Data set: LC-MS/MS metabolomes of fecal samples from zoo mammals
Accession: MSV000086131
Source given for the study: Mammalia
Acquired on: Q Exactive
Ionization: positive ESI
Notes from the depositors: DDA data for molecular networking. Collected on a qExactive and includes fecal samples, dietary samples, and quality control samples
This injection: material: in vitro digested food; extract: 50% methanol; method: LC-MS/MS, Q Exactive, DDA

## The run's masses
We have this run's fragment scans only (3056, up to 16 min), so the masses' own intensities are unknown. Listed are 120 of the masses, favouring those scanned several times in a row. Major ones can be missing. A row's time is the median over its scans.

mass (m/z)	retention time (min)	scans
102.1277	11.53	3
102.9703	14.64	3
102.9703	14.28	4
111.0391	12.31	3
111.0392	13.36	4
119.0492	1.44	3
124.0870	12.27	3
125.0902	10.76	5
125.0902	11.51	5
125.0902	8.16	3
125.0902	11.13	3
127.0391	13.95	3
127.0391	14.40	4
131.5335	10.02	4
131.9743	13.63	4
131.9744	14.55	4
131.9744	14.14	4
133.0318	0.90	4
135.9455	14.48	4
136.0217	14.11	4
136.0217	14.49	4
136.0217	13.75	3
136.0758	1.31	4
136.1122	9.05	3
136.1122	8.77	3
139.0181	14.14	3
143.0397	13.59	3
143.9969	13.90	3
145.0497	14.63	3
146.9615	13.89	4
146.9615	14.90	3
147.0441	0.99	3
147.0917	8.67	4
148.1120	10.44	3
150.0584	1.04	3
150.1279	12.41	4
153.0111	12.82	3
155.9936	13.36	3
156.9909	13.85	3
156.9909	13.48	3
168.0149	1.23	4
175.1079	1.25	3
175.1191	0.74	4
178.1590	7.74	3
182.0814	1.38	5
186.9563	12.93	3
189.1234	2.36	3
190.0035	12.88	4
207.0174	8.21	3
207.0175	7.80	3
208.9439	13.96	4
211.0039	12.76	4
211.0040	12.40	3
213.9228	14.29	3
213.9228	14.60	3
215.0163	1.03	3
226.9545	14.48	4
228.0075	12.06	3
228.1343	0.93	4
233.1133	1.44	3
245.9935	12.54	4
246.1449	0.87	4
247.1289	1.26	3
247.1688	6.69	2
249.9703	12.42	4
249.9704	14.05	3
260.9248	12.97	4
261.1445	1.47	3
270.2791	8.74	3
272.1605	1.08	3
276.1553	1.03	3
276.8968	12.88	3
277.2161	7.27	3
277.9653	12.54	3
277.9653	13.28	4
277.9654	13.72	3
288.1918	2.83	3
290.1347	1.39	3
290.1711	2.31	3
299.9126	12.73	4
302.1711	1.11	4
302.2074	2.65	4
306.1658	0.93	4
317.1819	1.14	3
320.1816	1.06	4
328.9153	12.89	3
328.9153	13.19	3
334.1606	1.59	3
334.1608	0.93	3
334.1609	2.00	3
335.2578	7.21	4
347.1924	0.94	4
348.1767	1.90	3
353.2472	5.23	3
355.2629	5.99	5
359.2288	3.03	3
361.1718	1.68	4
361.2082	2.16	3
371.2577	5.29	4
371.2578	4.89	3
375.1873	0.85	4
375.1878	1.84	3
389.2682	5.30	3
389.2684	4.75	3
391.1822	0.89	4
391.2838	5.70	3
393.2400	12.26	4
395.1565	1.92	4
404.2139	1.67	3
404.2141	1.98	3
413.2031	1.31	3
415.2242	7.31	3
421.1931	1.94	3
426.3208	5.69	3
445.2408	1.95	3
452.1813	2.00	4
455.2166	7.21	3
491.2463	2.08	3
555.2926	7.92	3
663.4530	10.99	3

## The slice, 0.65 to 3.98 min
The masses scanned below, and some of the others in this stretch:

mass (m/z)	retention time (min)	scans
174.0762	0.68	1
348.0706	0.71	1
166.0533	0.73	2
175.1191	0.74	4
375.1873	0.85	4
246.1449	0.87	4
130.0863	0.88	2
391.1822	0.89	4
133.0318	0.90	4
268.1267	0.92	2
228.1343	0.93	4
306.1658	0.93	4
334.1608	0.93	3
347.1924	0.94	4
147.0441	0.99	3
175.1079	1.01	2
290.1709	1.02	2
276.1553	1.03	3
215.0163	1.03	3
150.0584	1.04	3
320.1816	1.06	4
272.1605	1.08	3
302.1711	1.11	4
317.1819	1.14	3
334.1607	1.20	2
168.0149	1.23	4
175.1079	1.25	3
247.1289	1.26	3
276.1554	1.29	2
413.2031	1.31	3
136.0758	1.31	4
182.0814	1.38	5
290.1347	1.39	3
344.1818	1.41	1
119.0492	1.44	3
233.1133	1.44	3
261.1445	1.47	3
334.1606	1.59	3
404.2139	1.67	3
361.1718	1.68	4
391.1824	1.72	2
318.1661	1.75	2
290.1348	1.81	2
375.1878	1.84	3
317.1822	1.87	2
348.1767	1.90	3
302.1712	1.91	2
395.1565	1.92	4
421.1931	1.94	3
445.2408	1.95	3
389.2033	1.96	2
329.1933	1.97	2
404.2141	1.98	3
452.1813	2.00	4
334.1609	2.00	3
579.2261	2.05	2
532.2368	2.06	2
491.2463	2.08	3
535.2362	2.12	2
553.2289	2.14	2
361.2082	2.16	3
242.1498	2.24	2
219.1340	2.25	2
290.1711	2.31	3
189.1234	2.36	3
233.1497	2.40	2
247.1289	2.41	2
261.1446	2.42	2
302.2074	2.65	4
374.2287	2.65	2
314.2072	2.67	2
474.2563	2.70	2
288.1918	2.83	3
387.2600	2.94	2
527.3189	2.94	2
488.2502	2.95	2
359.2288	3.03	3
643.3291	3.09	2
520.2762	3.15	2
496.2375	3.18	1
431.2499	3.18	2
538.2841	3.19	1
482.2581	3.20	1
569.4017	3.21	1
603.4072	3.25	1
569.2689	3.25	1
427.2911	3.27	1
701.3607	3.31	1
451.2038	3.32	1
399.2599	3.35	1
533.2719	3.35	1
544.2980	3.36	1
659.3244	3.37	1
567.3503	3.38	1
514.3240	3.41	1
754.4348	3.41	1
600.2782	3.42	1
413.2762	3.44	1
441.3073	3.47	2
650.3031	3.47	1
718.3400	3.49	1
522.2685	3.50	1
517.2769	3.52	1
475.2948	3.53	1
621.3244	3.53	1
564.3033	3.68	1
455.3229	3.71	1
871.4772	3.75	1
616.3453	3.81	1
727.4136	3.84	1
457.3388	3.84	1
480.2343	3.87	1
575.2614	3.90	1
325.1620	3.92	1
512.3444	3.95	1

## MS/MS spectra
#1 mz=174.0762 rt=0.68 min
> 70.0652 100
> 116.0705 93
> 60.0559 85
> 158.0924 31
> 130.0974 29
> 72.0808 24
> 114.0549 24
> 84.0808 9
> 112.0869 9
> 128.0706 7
Ion C7H12NO4+, likely [M+H]+ of C7H11NO4; structure open.
Peak assignments:
  128.0706: C6H10NO2+
  116.0705: C5H10NO2+
  114.0549: C5H8NO2+
  84.0808: C5H10N+
  72.0808: C4H10N+
  70.0652: C4H8N+

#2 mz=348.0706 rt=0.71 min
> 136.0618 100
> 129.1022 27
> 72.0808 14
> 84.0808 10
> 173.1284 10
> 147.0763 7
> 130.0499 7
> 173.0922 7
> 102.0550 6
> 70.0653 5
[M+H]+ of C10H14N5O7P, probably adenosine 5'-monophosphate, Nc1ncnc2c1ncn2C1OC(COP(=O)(O)O)C(O)C1O. Likely class: Purine nucleotides.
Chance of each structure for C10H14N5O7P [M+H]+:
  adenosine 5'-monophosphate, Nc1ncnc2c1ncn2C1OC(COP(=O)(O)O)C(O)C1O (73%)
  2'-Adenylic acid, Nc1ncnc2c1ncn2C1OC(CO)C(O)C1OP(=O)(O)O (3%)
  not listed (24%)
Peak assignments:
  173.0922: C7H13N2O3+
  147.0763: C5H11N2O3+
  136.0618: C5H6N5+ protonated adenine
  130.0499: C5H8NO3+
  129.1022: C6H13N2O+
  102.0550: C4H8NO2+
  84.0808: C5H10N+
  72.0808: C4H10N+
  70.0653: C4H8N+

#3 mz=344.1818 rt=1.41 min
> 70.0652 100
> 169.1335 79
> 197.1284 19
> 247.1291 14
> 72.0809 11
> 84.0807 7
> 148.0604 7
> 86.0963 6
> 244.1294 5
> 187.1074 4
[M+H]+ of C15H25N3O6; probably Pro-Val-Glu, CC(C)C(NC(=O)C1CCCN1)C(=O)NC(CCC(=O)O)C(=O)O or a near isomer.
Peak assignments:
  247.1291: C10H19N2O5+
  244.1294: C10H18N3O4+
  197.1284: C10H17N2O2+
  187.1074: C8H15N2O3+
  169.1335: C9H17N2O+
  148.0604: C5H10NO4+
  86.0963: C5H12N+
  84.0807: C5H10N+
  72.0809: C4H10N+
  70.0652: C4H8N+

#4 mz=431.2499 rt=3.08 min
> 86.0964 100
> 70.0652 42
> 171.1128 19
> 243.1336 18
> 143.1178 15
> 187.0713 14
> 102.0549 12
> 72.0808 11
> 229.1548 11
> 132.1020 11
Ion C19H35N4O7+, likely [M+H]+ of C19H34N4O7; structure open.
Peak assignments:
  243.1336: C11H19N2O4+
  229.1548: C11H21N2O3+
  187.0713: C7H11N2O4+
  171.1128: C8H15N2O2+
  143.1178: C7H15N2O+
  132.1020: C6H14NO2+
  102.0549: C4H8NO2+
  86.0964: C5H12N+
  72.0808: C4H10N+
  70.0652: C4H8N+

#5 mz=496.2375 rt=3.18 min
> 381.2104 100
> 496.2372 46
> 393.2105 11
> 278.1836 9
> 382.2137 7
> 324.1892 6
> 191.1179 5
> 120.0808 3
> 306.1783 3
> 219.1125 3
Ion C20H35N5NaO8+, likely [M+Na]+ of C20H35N5O8; structure open. Likely class: Polypeptides.
Peak assignments:
  496.2372: C20H35N5NaO8+ precursor
  393.2105: C17H30N4NaO5+
  381.2104: C16H30N4NaO5+
  324.1892: C14H27N3NaO4+
  278.1836: C13H25N3NaO2+
  191.1179: C11H15N2O+

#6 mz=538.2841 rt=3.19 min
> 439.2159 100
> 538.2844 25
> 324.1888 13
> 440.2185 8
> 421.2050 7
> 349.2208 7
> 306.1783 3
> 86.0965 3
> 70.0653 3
Ion C23H41N5NaO8+, likely [M+Na]+ of C23H41N5O8; structure open.
Peak assignments:
  538.2844: C23H41N5NaO8+ precursor
  439.2159: C18H32N4NaO7+
  421.2050: C18H30N4NaO6+
  324.1888: C14H27N3NaO4+

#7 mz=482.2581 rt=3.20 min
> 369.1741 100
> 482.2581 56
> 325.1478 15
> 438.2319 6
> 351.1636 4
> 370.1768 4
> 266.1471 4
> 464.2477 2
Ion C20H37N5NaO7+, likely [M+Na]+ of C20H37N5O7; structure open.
Peak assignments:
  482.2581: C20H37N5NaO7+ precursor
  438.2319: C18H33N5NaO6+
  369.1741: C14H26N4NaO6+
  351.1636: C14H24N4NaO5+
  325.1478: C12H22N4NaO5+

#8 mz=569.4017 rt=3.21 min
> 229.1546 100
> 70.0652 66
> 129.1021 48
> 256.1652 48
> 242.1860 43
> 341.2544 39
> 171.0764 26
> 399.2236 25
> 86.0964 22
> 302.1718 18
Ion C28H53N6O6+, likely [M+H]+ of C28H52N6O6; structure open.
Peak assignments:
  399.2236: C18H31N4O6+
  341.2544: C17H33N4O3+
  302.1718: C13H24N3O5+
  256.1652: C12H22N3O3+
  242.1860: C12H24N3O2+
  229.1546: C11H21N2O3+
  171.0764: C7H11N2O3+
  129.1021: C6H13N2O+
  86.0964: C5H12N+
  70.0652: C4H8N+

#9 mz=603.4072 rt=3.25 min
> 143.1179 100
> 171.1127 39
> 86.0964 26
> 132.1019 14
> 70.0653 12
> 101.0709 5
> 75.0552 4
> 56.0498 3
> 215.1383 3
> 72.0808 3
The ion is C28H55N6O8+.
Peak assignments:
  171.1127: C8H15N2O2+
  143.1179: C7H15N2O+
  132.1019: C6H14NO2+
  101.0709: C4H9N2O+
  86.0964: C5H12N+
  70.0653: C4H8N+

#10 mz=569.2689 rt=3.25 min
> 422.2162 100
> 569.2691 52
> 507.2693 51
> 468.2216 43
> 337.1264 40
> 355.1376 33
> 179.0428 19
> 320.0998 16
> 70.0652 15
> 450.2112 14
Ion C26H38N6NaO7+, likely [M+Na]+ of C26H38N6O7; structure open. Likely class: Polypeptides.
Chance of each structure for C26H38N6O7 [M+Na]+:
  CCC(C)C(NC(=O)C(CCC(N)=O)NC(=O)C(N)Cc1c[nH]c2ccccc12)C(=O)NC(C(=O)O)C(C)O (in silico) (13%)
  CC(C)CC(NC(=O)C(CCC(N)=O)NC(=O)C(N)Cc1c[nH]c2ccccc12)C(=O)NC(C(=O)O)C(C)O (in silico) (5%)
  not listed (82%)
Peak assignments:
  569.2691: C26H38N6NaO7+ precursor
  507.2693: C25H36N6NaO4+
  468.2216: C22H31N5NaO5+
  450.2112: C22H29N5NaO4+
  355.1376: C16H20N4NaO4+
  179.0428: C6H8N2NaO3+
  70.0652: C4H8N+

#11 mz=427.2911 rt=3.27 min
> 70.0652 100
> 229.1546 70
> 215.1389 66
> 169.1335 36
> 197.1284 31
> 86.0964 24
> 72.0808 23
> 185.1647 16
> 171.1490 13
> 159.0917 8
Ion C21H39N4O5+, likely [M+H]+ of C21H38N4O5; structure open.
Chance of each structure for C21H38N4O5 [M+H]+:
  CC(C)CC(NC(=O)C(N)C(C)C)C(=O)N1CCCC1C(=O)NC(C(=O)O)C(C)C (15%)
  CCC(C)C(NC(=O)C(N)C(C)C)C(=O)N1CCCC1C(=O)NC(C(=O)O)C(C)C (in silico) (7%)
  not listed (78%)
Peak assignments:
  229.1546: C11H21N2O3+
  215.1389: C10H19N2O3+
  197.1284: C10H17N2O2+
  185.1647: C10H21N2O+
  171.1490: C9H19N2O+
  169.1335: C9H17N2O+
  159.0917: C10H11N2+
  86.0964: C5H12N+
  72.0808: C4H10N+
  70.0652: C4H8N+

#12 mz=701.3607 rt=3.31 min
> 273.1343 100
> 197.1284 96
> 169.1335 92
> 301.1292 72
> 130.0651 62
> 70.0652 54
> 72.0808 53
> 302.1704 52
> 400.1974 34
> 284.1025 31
Ion C33H49N8O9+, likely [M+H]+ of C33H48N8O9; structure open.
Chance of each structure for C33H48N8O9 [M+H]+:
  CC(C)C(NC(=O)C1CCCN1C(=O)C(NC(=O)C(Cc1c[nH]c2ccccc12)NC(=O)C(N)CC(N)=O)C(C)C)C(=O)NC(CO)C(=O)O (in silico) (13%)
  not listed (87%)
Peak assignments:
  302.1704: C13H24N3O5+
  301.1292: C15H17N4O3+
  284.1025: C15H14N3O3+
  273.1343: C14H17N4O2+
  197.1284: C10H17N2O2+
  169.1335: C9H17N2O+
  130.0651: C9H8N+
  72.0808: C4H10N+
  70.0652: C4H8N+

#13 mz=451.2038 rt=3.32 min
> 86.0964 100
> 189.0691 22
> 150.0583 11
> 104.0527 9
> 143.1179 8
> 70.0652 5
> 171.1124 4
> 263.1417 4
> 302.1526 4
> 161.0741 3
Ion C18H35N4O5S2+, likely [M+H]+ of C18H34N4O5S2; structure open.
Chance of each structure for C18H34N4O5S2 [M+H]+:
  CCC(C)C(NC(=O)CNC(=O)C(N)CCSC)C(=O)NC(CCSC)C(=O)O (in silico) (12%)
  CSCCC(N)C(=O)NCC(=O)NC(CC(C)C)C(=O)NC(CCSC)C(=O)O (in silico) (3%)
  not listed (85%)
Peak assignments:
  263.1417: C11H23N2O3S+
  171.1124: C8H15N2O2+
  150.0583: C5H12NO2S+
  143.1179: C7H15N2O+
  104.0527: C4H10NS+
  86.0964: C5H12N+
  70.0652: C4H8N+

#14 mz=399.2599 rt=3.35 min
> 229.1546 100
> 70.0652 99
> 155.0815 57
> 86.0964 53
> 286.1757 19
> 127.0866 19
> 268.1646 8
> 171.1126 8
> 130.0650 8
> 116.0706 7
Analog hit: diprotin A | CCC(C)C(N)C(=O)N1CCCC1C(=O)NC(C(=O)O)C(C)CC | [M+H]+ | delta +57.0215 | +C2H3NO. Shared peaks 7, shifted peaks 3. Likely C19H34N4O5, observed as [M+H]+. The formula is firmer than the structure.
Peak assignments:
  286.1757: C13H24N3O4+
  268.1646: C13H22N3O3+
  229.1546: C11H21N2O3+
  155.0815: C7H11N2O2+
  127.0866: C6H11N2O+
  116.0706: C5H10NO2+
  86.0964: C5H12N+
  70.0652: C4H8N+

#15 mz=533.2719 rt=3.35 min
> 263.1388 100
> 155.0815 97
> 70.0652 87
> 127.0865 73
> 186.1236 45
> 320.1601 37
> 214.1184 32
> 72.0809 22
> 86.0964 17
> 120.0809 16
Ion C25H37N6O7+, likely [M+H]+ of C25H36N6O7; structure open.
Chance of each structure for C25H36N6O7 [M+H]+:
  CC(C)C(NC(=O)C(N)CC(N)=O)C(=O)NCC(=O)N1CCCC1C(=O)NC(Cc1ccccc1)C(=O)O (in silico) (23%)
  not listed (77%)
Peak assignments:
  320.1601: C16H22N3O4+
  263.1388: C14H19N2O3+
  214.1184: C9H16N3O3+
  186.1236: C8H16N3O2+
  155.0815: C7H11N2O2+
  127.0865: C6H11N2O+
  120.0809: C8H10N+
  86.0964: C5H12N+
  72.0809: C4H10N+
  70.0652: C4H8N+

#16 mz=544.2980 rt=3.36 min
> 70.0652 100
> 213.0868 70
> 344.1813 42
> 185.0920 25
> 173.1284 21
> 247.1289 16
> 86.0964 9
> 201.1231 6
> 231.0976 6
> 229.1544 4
Ion C24H42N5O9+, likely [M+H]+ of C24H41N5O9; structure open.
Peak assignments:
  344.1813: C15H26N3O6+
  247.1289: C10H19N2O5+
  231.0976: C9H15N2O5+
  229.1544: C11H21N2O3+
  213.0868: C9H13N2O4+
  201.1231: C9H17N2O3+
  185.0920: C8H13N2O3+
  173.1284: C8H17N2O2+
  86.0964: C5H12N+
  70.0652: C4H8N+

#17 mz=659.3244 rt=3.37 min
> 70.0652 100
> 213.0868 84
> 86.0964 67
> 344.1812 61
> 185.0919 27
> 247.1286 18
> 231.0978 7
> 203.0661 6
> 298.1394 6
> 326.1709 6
The ion is C28H47N6O12+.
Peak assignments:
  344.1812: C15H26N3O6+
  326.1709: C15H24N3O5+
  298.1394: C13H20N3O5+
  247.1286: C10H19N2O5+
  231.0978: C9H15N2O5+
  213.0868: C9H13N2O4+
  203.0661: C7H11N2O5+
  185.0919: C8H13N2O3+
  86.0964: C5H12N+
  70.0652: C4H8N+

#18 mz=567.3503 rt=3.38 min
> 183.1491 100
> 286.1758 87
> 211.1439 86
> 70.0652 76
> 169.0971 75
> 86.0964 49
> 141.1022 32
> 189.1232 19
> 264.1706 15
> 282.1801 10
Ion C27H47N6O7+, likely [M+H]+ of C27H46N6O7; structure open.
Peak assignments:
  286.1758: C13H24N3O4+
  282.1801: C12H22N6O2+•
  264.1706: C14H22N3O2+
  211.1439: C11H19N2O2+
  189.1232: C8H17N2O3+
  183.1491: C10H19N2O+
  169.0971: C8H13N2O2+
  141.1022: C7H13N2O+
  86.0964: C5H12N+
  70.0652: C4H8N+

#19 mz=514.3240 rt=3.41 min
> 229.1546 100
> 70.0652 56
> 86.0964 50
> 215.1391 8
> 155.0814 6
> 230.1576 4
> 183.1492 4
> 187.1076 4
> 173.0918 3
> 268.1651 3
The ion is C24H44N5O7+.
Peak assignments:
  229.1546: C11H21N2O3+
  215.1391: C10H19N2O3+
  183.1492: C10H19N2O+
  155.0814: C7H11N2O2+
  86.0964: C5H12N+
  70.0652: C4H8N+

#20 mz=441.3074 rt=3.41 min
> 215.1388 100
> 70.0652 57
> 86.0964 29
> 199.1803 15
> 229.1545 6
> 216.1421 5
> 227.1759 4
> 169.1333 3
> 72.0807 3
Ion C22H41N4O5+, likely [M+H]+ of C22H40N4O5; structure open.
Chance of each structure for C22H40N4O5 [M+H]+:
  CCC(C)C(NC(=O)C(N)CC(C)C)C(=O)N1CCCC1C(=O)NC(C(=O)O)C(C)C (in silico) (4%)
  CC(C)CC(N)C(=O)NC(CC(C)C)C(=O)N1CCCC1C(=O)NC(C(=O)O)C(C)C (in silico) (3%)
  CCC(C)C(N)C(=O)NC(C(=O)N1CCCC1C(=O)NC(C(=O)O)C(C)C)C(C)CC (in silico) (3%)
  not listed (90%)
Peak assignments:
  229.1545: C11H21N2O3+
  215.1388: C10H19N2O3+
  199.1803: C11H23N2O+
  86.0964: C5H12N+
  70.0652: C4H8N+

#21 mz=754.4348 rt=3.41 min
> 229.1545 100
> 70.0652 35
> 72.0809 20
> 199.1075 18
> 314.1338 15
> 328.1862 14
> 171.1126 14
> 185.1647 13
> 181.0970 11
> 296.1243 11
Ion C35H60N7O11+, likely [M+H]+ of C35H59N7O11; structure open.
Peak assignments:
  328.1862: C15H26N3O5+
  314.1338: C13H20N3O6+
  296.1243: C13H18N3O5+
  229.1545: C11H21N2O3+
  199.1075: C9H15N2O3+
  185.1647: C10H21N2O+
  181.0970: C9H13N2O2+
  171.1126: C8H15N2O2+
  72.0809: C4H10N+
  70.0652: C4H8N+

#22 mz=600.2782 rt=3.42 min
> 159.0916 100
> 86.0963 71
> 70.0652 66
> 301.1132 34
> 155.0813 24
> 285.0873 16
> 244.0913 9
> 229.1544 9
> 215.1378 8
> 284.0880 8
Ion C28H38N7O8+, likely [M+H]+ of C28H37N7O8; structure open. Likely class: Carboxylic acids and derivatives.
Peak assignments:
  229.1544: C11H21N2O3+
  159.0916: C10H11N2+
  155.0813: C7H11N2O2+
  86.0963: C5H12N+
  70.0652: C4H8N+

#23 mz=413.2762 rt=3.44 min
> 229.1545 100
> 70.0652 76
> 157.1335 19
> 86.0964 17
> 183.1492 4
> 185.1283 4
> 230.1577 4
Ion C20H37N4O5+, likely [M+H]+ of C20H36N4O5; structure open.
Peak assignments:
  229.1545: C11H21N2O3+
  185.1283: C9H17N2O2+
  183.1492: C10H19N2O+
  157.1335: C8H17N2O+
  86.0964: C5H12N+
  70.0652: C4H8N+

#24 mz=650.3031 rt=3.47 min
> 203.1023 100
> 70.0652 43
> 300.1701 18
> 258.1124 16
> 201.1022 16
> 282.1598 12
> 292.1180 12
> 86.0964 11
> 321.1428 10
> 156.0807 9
Ion C30H44N5O11+, likely [M+H]+ of C30H43N5O11; structure open.
Peak assignments:
  321.1428: C14H19N5O4+•
  300.1701: C17H22N3O2+
  292.1180: C15H18NO5+
  282.1598: C17H20N3O+
  258.1124: C15H16NO3+
  203.1023: C8H15N2O4+
  201.1022: C12H13N2O+
  156.0807: C11H10N+
  86.0964: C5H12N+
  70.0652: C4H8N+

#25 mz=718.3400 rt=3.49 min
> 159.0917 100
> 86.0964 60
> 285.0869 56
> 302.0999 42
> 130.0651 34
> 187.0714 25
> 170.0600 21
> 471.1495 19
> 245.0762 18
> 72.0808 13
Ion C33H48N7O11+, likely [M+H]+ of C33H47N7O11; structure open. Likely class: Polypeptides.
Chance of each structure for C33H47N7O11 [M+H]+:
  CC(C)CC(NC(=O)CNC(=O)C(CCC(=O)O)NC(=O)C(CC(=O)O)NC(=O)C(N)Cc1c[nH]c2ccccc12)C(=O)NC(C(=O)O)C(C)C (in silico) (12%)
  not listed (88%)
Peak assignments:
  302.0999: C12H12N7O3+
  285.0869: C15H13N2O4+
  245.0762: C9H13N2O6+
  187.0714: C7H11N2O4+
  170.0600: C11H8NO+
  159.0917: C10H11N2+
  130.0651: C9H8N+
  86.0964: C5H12N+
  72.0808: C4H10N+

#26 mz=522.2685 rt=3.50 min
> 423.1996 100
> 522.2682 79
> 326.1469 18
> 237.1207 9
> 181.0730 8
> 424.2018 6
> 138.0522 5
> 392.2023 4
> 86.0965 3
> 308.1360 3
Ion C26H37N5NaO5+, likely [M+Na]+ of C26H37N5O5; structure open. Likely class: Polypeptides.
Chance of each structure for C26H37N5O5 [M+Na]+:
  CC(C)C(NC(=O)C1CCCN1C(=O)C(NC(=O)C(N)Cc1c[nH]c2ccccc12)C(C)C)C(=O)O (in silico) (22%)
  not listed (78%)
Peak assignments:
  522.2682: C26H37N5NaO5+ precursor
  423.1996: C21H28N4NaO4+
  326.1469: C16H21N3NaO3+
  237.1207: C10H18N2NaO3+
  181.0730: C10H10N2Na+
  138.0522: C5H9NNaO2+

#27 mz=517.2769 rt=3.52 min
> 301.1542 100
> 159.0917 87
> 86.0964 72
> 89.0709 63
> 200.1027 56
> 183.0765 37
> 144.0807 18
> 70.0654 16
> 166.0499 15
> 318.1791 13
Ion C25H37N6O6+, likely [M+H]+ of C25H36N6O6; structure open.
Chance of each structure for C25H36N6O6 [M+H]+:
  CC(C)CC(NC(=O)C(Cc1c[nH]c2ccccc12)NC(=O)C(CCC(N)=O)NC(=O)C(C)N)C(=O)O (in silico) (7%)
  CCC(C)C(NC(=O)C(Cc1c[nH]c2ccccc12)NC(=O)C(CCC(N)=O)NC(=O)C(C)N)C(=O)O (in silico) (4%)
  not listed (89%)
Peak assignments:
  301.1542: C17H21N2O3+
  200.1027: C8H14N3O3+
  183.0765: C8H11N2O3+
  166.0499: C8H8NO3+
  159.0917: C10H11N2+
  144.0807: C10H10N+
  89.0709: C3H9N2O+
  86.0964: C5H12N+
  70.0654: C4H8N+

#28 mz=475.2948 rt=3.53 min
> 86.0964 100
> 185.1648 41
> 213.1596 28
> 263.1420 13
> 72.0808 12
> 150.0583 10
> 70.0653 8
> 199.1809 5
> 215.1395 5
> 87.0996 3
Ion C22H43N4O5S+, likely [M+H]+ of C22H42N4O5S; structure open.
Peak assignments:
  263.1420: C11H23N2O3S+
  215.1395: C10H19N2O3+
  213.1596: C11H21N2O2+
  199.1809: C11H23N2O+
  185.1648: C10H21N2O+
  150.0583: C5H12NO2S+
  86.0964: C5H12N+
  72.0808: C4H10N+
  70.0653: C4H8N+

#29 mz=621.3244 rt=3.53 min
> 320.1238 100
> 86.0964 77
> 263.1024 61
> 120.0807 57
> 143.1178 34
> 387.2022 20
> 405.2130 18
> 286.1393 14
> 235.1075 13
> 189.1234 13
Ion C29H45N6O9+, likely [M+H]+ of C29H44N6O9; structure open.
Peak assignments:
  320.1238: C15H18N3O5+
  286.1393: C12H20N3O5+
  263.1024: C13H15N2O4+
  235.1075: C12H15N2O3+
  189.1234: C8H17N2O3+
  143.1178: C7H15N2O+
  120.0807: C8H10N+
  86.0964: C5H12N+

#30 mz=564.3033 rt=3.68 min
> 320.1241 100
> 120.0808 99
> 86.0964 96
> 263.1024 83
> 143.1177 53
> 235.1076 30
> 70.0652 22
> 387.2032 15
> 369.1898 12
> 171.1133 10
Ion C27H42N5O8+, likely [M+H]+ of C27H41N5O8; structure open.
Peak assignments:
  387.2032: C20H27N4O4+
  369.1898: C19H29O7+
  320.1241: C15H18N3O5+
  263.1024: C13H15N2O4+
  235.1076: C12H15N2O3+
  171.1133: C8H15N2O2+
  143.1177: C7H15N2O+
  120.0808: C8H10N+
  86.0964: C5H12N+
  70.0652: C4H8N+

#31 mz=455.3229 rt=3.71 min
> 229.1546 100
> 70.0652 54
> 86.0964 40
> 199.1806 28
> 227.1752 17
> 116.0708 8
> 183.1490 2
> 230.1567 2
The ion is C23H43N4O5+.
Peak assignments:
  229.1546: C11H21N2O3+
  227.1752: C12H23N2O2+
  199.1806: C11H23N2O+
  116.0708: C5H10NO2+
  86.0964: C5H12N+
  70.0652: C4H8N+

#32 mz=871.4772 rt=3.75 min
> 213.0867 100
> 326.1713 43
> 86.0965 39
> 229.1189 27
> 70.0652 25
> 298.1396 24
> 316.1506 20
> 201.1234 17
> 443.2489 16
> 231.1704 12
Low-mass fragments fit 86.0965 C5H12N+, 70.0652 C4H8N+.

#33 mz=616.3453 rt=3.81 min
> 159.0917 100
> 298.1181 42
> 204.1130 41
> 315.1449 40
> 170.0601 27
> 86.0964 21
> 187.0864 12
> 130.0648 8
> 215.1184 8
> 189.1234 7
Ion C30H46N7O7+, likely [M+H]+ of C30H45N7O7; structure open.
Peak assignments:
  315.1449: C16H19N4O3+
  298.1181: C16H16N3O3+
  215.1184: C13H15N2O+
  204.1130: C11H14N3O+
  189.1234: C8H17N2O3+
  187.0864: C11H11N2O+
  170.0601: C11H8NO+
  159.0917: C10H11N2+
  130.0648: C9H8N+
  86.0964: C5H12N+

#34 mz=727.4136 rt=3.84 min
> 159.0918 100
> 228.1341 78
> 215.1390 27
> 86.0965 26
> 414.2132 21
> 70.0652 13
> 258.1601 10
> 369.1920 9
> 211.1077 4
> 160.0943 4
Ion C36H55N8O8+, likely [M+H]+ of C36H54N8O8; structure open.
Peak assignments:
  369.1920: C20H25N4O3+
  258.1601: C15H20N3O+
  228.1341: C10H18N3O3+
  215.1390: C10H19N2O3+
  211.1077: C10H15N2O3+
  159.0918: C10H11N2+
  86.0965: C5H12N+
  70.0652: C4H8N+

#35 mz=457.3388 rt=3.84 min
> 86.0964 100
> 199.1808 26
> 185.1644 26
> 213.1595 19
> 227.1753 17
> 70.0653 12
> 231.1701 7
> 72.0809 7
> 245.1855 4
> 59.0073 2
The ion is C23H45N4O5+.
Peak assignments:
  231.1701: C11H23N2O3+
  227.1753: C12H23N2O2+
  213.1595: C11H21N2O2+
  199.1808: C11H23N2O+
  185.1644: C10H21N2O+
  86.0964: C5H12N+
  72.0809: C4H10N+
  70.0653: C4H8N+

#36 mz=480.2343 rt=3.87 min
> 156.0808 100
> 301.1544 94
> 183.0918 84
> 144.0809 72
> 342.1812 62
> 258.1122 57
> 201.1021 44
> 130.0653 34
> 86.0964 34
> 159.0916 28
Ion C23H34N3O8+, likely [M+H]+ of C23H33N3O8; structure open.
Peak assignments:
  342.1812: C19H24N3O3+
  301.1544: C17H21N2O3+
  258.1122: C15H16NO3+
  201.1021: C12H13N2O+
  183.0918: C12H11N2+
  159.0916: C10H11N2+
  156.0808: C11H10N+
  144.0809: C10H10N+
  130.0653: C9H8N+
  86.0964: C5H12N+

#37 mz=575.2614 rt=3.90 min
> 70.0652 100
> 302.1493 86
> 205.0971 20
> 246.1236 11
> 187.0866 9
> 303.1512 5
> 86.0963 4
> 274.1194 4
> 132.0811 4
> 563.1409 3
Ion C30H35N6O6+, likely [M+H]+ of C30H34N6O6; structure open.
Chance of each structure for C30H34N6O6 [M+H]+:
  NC(CO)C(=O)NC(Cc1c[nH]c2ccccc12)C(=O)N1CCCC1C(=O)NC(Cc1c[nH]c2ccccc12)C(=O)O (in silico) (18%)
  NC(Cc1c[nH]c2ccccc12)C(=O)NC(CO)C(=O)N1CCCC1C(=O)NC(Cc1c[nH]c2ccccc12)C(=O)O (in silico) (4%)
  not listed (78%)
Peak assignments:
  302.1493: C16H20N3O3+
  274.1194: C14H16N3O3+
  246.1236: C13H16N3O2+
  205.0971: C11H13N2O2+
  187.0866: C11H11N2O+
  86.0963: C5H12N+
  70.0652: C4H8N+

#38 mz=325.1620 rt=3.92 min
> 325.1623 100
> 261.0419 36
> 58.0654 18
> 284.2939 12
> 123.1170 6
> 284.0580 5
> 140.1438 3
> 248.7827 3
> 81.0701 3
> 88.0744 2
Low-mass fragments fit 140.1438 C9H18N+, 123.1170 C9H15+, 81.0701 C6H9+, 58.0654 C3H8N+.

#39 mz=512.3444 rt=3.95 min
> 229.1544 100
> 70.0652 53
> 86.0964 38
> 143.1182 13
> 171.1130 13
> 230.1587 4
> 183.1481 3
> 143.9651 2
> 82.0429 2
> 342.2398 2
The ion is C25H46N5O6+.
Peak assignments:
  229.1544: C11H21N2O3+
  171.1130: C8H15N2O2+
  143.1182: C7H15N2O+
  86.0964: C5H12N+
  70.0652: C4H8N+

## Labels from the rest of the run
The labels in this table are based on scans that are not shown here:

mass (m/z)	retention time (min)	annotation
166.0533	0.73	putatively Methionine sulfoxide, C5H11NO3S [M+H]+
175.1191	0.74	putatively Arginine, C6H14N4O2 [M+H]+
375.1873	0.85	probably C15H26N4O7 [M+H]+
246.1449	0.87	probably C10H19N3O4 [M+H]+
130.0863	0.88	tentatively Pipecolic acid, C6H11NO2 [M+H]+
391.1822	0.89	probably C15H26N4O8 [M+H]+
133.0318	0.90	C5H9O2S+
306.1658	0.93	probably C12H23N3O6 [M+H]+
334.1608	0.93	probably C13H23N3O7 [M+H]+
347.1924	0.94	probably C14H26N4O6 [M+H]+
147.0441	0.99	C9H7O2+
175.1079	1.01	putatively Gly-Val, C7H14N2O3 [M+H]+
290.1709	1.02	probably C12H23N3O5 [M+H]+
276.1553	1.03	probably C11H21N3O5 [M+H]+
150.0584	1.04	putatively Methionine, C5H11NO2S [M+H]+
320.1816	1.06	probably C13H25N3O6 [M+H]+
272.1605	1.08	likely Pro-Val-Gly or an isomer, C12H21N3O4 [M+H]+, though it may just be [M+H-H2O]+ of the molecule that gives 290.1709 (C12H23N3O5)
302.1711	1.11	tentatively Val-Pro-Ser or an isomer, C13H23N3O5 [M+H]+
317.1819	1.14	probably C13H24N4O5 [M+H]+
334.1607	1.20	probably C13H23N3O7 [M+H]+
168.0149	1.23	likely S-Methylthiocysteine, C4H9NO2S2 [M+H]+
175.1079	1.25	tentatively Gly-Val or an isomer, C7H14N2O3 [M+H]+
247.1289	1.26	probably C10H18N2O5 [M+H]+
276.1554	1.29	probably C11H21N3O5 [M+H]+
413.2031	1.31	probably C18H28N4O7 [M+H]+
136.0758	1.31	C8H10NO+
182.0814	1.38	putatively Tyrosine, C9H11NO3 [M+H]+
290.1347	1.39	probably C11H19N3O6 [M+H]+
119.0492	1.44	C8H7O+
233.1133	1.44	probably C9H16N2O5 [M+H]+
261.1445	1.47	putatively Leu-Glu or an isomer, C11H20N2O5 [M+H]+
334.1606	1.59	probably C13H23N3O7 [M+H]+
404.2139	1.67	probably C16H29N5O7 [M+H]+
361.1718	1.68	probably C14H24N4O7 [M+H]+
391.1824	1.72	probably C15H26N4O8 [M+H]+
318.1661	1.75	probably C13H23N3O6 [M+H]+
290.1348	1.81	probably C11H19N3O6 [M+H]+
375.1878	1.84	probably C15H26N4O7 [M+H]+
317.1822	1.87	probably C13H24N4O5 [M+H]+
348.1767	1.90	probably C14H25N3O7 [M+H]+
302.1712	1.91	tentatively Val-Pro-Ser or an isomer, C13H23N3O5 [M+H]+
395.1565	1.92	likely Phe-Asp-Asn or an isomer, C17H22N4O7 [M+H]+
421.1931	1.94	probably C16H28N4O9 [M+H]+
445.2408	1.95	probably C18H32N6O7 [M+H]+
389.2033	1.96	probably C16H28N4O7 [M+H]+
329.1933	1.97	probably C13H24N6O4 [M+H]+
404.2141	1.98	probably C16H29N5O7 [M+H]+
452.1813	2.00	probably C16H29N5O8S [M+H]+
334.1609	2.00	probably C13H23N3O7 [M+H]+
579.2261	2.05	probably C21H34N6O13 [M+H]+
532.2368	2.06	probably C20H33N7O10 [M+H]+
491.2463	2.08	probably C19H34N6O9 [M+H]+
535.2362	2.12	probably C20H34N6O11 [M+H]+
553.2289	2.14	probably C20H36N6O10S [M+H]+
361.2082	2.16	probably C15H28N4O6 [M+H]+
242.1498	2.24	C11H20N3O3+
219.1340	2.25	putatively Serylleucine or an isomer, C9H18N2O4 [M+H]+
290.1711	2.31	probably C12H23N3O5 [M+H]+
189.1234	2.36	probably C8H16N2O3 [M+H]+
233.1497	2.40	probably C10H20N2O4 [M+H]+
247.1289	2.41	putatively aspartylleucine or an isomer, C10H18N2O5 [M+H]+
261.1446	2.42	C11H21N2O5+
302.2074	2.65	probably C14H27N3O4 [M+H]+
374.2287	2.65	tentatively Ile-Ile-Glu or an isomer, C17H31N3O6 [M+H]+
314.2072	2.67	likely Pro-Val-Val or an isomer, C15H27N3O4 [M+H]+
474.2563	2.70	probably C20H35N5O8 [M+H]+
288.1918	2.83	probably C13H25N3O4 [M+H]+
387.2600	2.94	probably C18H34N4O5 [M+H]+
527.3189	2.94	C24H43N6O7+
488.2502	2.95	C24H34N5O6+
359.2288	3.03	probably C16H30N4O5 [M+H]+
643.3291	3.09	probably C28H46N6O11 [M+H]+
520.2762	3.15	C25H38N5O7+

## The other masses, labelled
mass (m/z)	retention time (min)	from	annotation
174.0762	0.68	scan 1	probably C7H11NO4 [M+H]+
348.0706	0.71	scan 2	likely adenosine 5'-monophosphate, C10H14N5O7P [M+H]+
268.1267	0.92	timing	probably [M+Na]+ of the molecule that gives 246.1449 (C10H19N3O4)
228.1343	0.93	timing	probably [M+H-H2O]+ of the molecule that gives 246.1449 (C10H19N3O4)
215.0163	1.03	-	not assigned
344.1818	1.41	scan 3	likely Pro-Val-Glu or an isomer, C15H25N3O6 [M+H]+
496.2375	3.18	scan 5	probably C20H35N5O8 [M+Na]+
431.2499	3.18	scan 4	probably C19H34N4O7 [M+H]+
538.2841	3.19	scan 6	probably C23H41N5O8 [M+Na]+
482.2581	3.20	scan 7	probably C20H37N5O7 [M+Na]+
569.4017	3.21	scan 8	probably C28H52N6O6 [M+H]+
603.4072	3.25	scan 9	C28H55N6O8+
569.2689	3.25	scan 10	probably C26H38N6O7 [M+Na]+
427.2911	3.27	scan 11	probably C21H38N4O5 [M+H]+
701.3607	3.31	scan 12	probably C33H48N8O9 [M+H]+
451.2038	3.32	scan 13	probably C18H34N4O5S2 [M+H]+
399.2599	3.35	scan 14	probably C19H34N4O5 [M+H]+
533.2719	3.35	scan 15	probably C25H36N6O7 [M+H]+
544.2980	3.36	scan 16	probably C24H41N5O9 [M+H]+
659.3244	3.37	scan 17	C28H47N6O12+
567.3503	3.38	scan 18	probably C27H46N6O7 [M+H]+
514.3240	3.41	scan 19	C24H44N5O7+
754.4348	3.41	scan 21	probably C35H59N7O11 [M+H]+
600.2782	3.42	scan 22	probably C28H37N7O8 [M+H]+
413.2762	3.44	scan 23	probably C20H36N4O5 [M+H]+
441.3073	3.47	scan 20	probably C22H40N4O5 [M+H]+
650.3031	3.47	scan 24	probably C30H43N5O11 [M+H]+
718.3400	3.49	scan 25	probably C33H47N7O11 [M+H]+
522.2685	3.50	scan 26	probably C26H37N5O5 [M+Na]+
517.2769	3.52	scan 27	probably C25H36N6O6 [M+H]+
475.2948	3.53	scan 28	probably C22H42N4O5S [M+H]+
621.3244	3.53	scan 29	probably C29H44N6O9 [M+H]+
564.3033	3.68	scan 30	probably C27H41N5O8 [M+H]+
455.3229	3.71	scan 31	C23H43N4O5+
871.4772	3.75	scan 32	not assigned
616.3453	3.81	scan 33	probably C30H45N7O7 [M+H]+
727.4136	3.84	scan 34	probably C36H54N8O8 [M+H]+
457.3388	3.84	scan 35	C23H45N4O5+
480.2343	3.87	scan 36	probably C23H33N3O8 [M+H]+
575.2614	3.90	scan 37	probably C30H34N6O6 [M+H]+
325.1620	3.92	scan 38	not assigned
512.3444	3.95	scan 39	C25H46N5O6+

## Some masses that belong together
- At 0.87 min, 3 masses probably come from one molecule, C10H19N3O4: 246.1449 [M+H]+, 268.1267 [M+Na]+ and 228.1343 [M+H-H2O]+.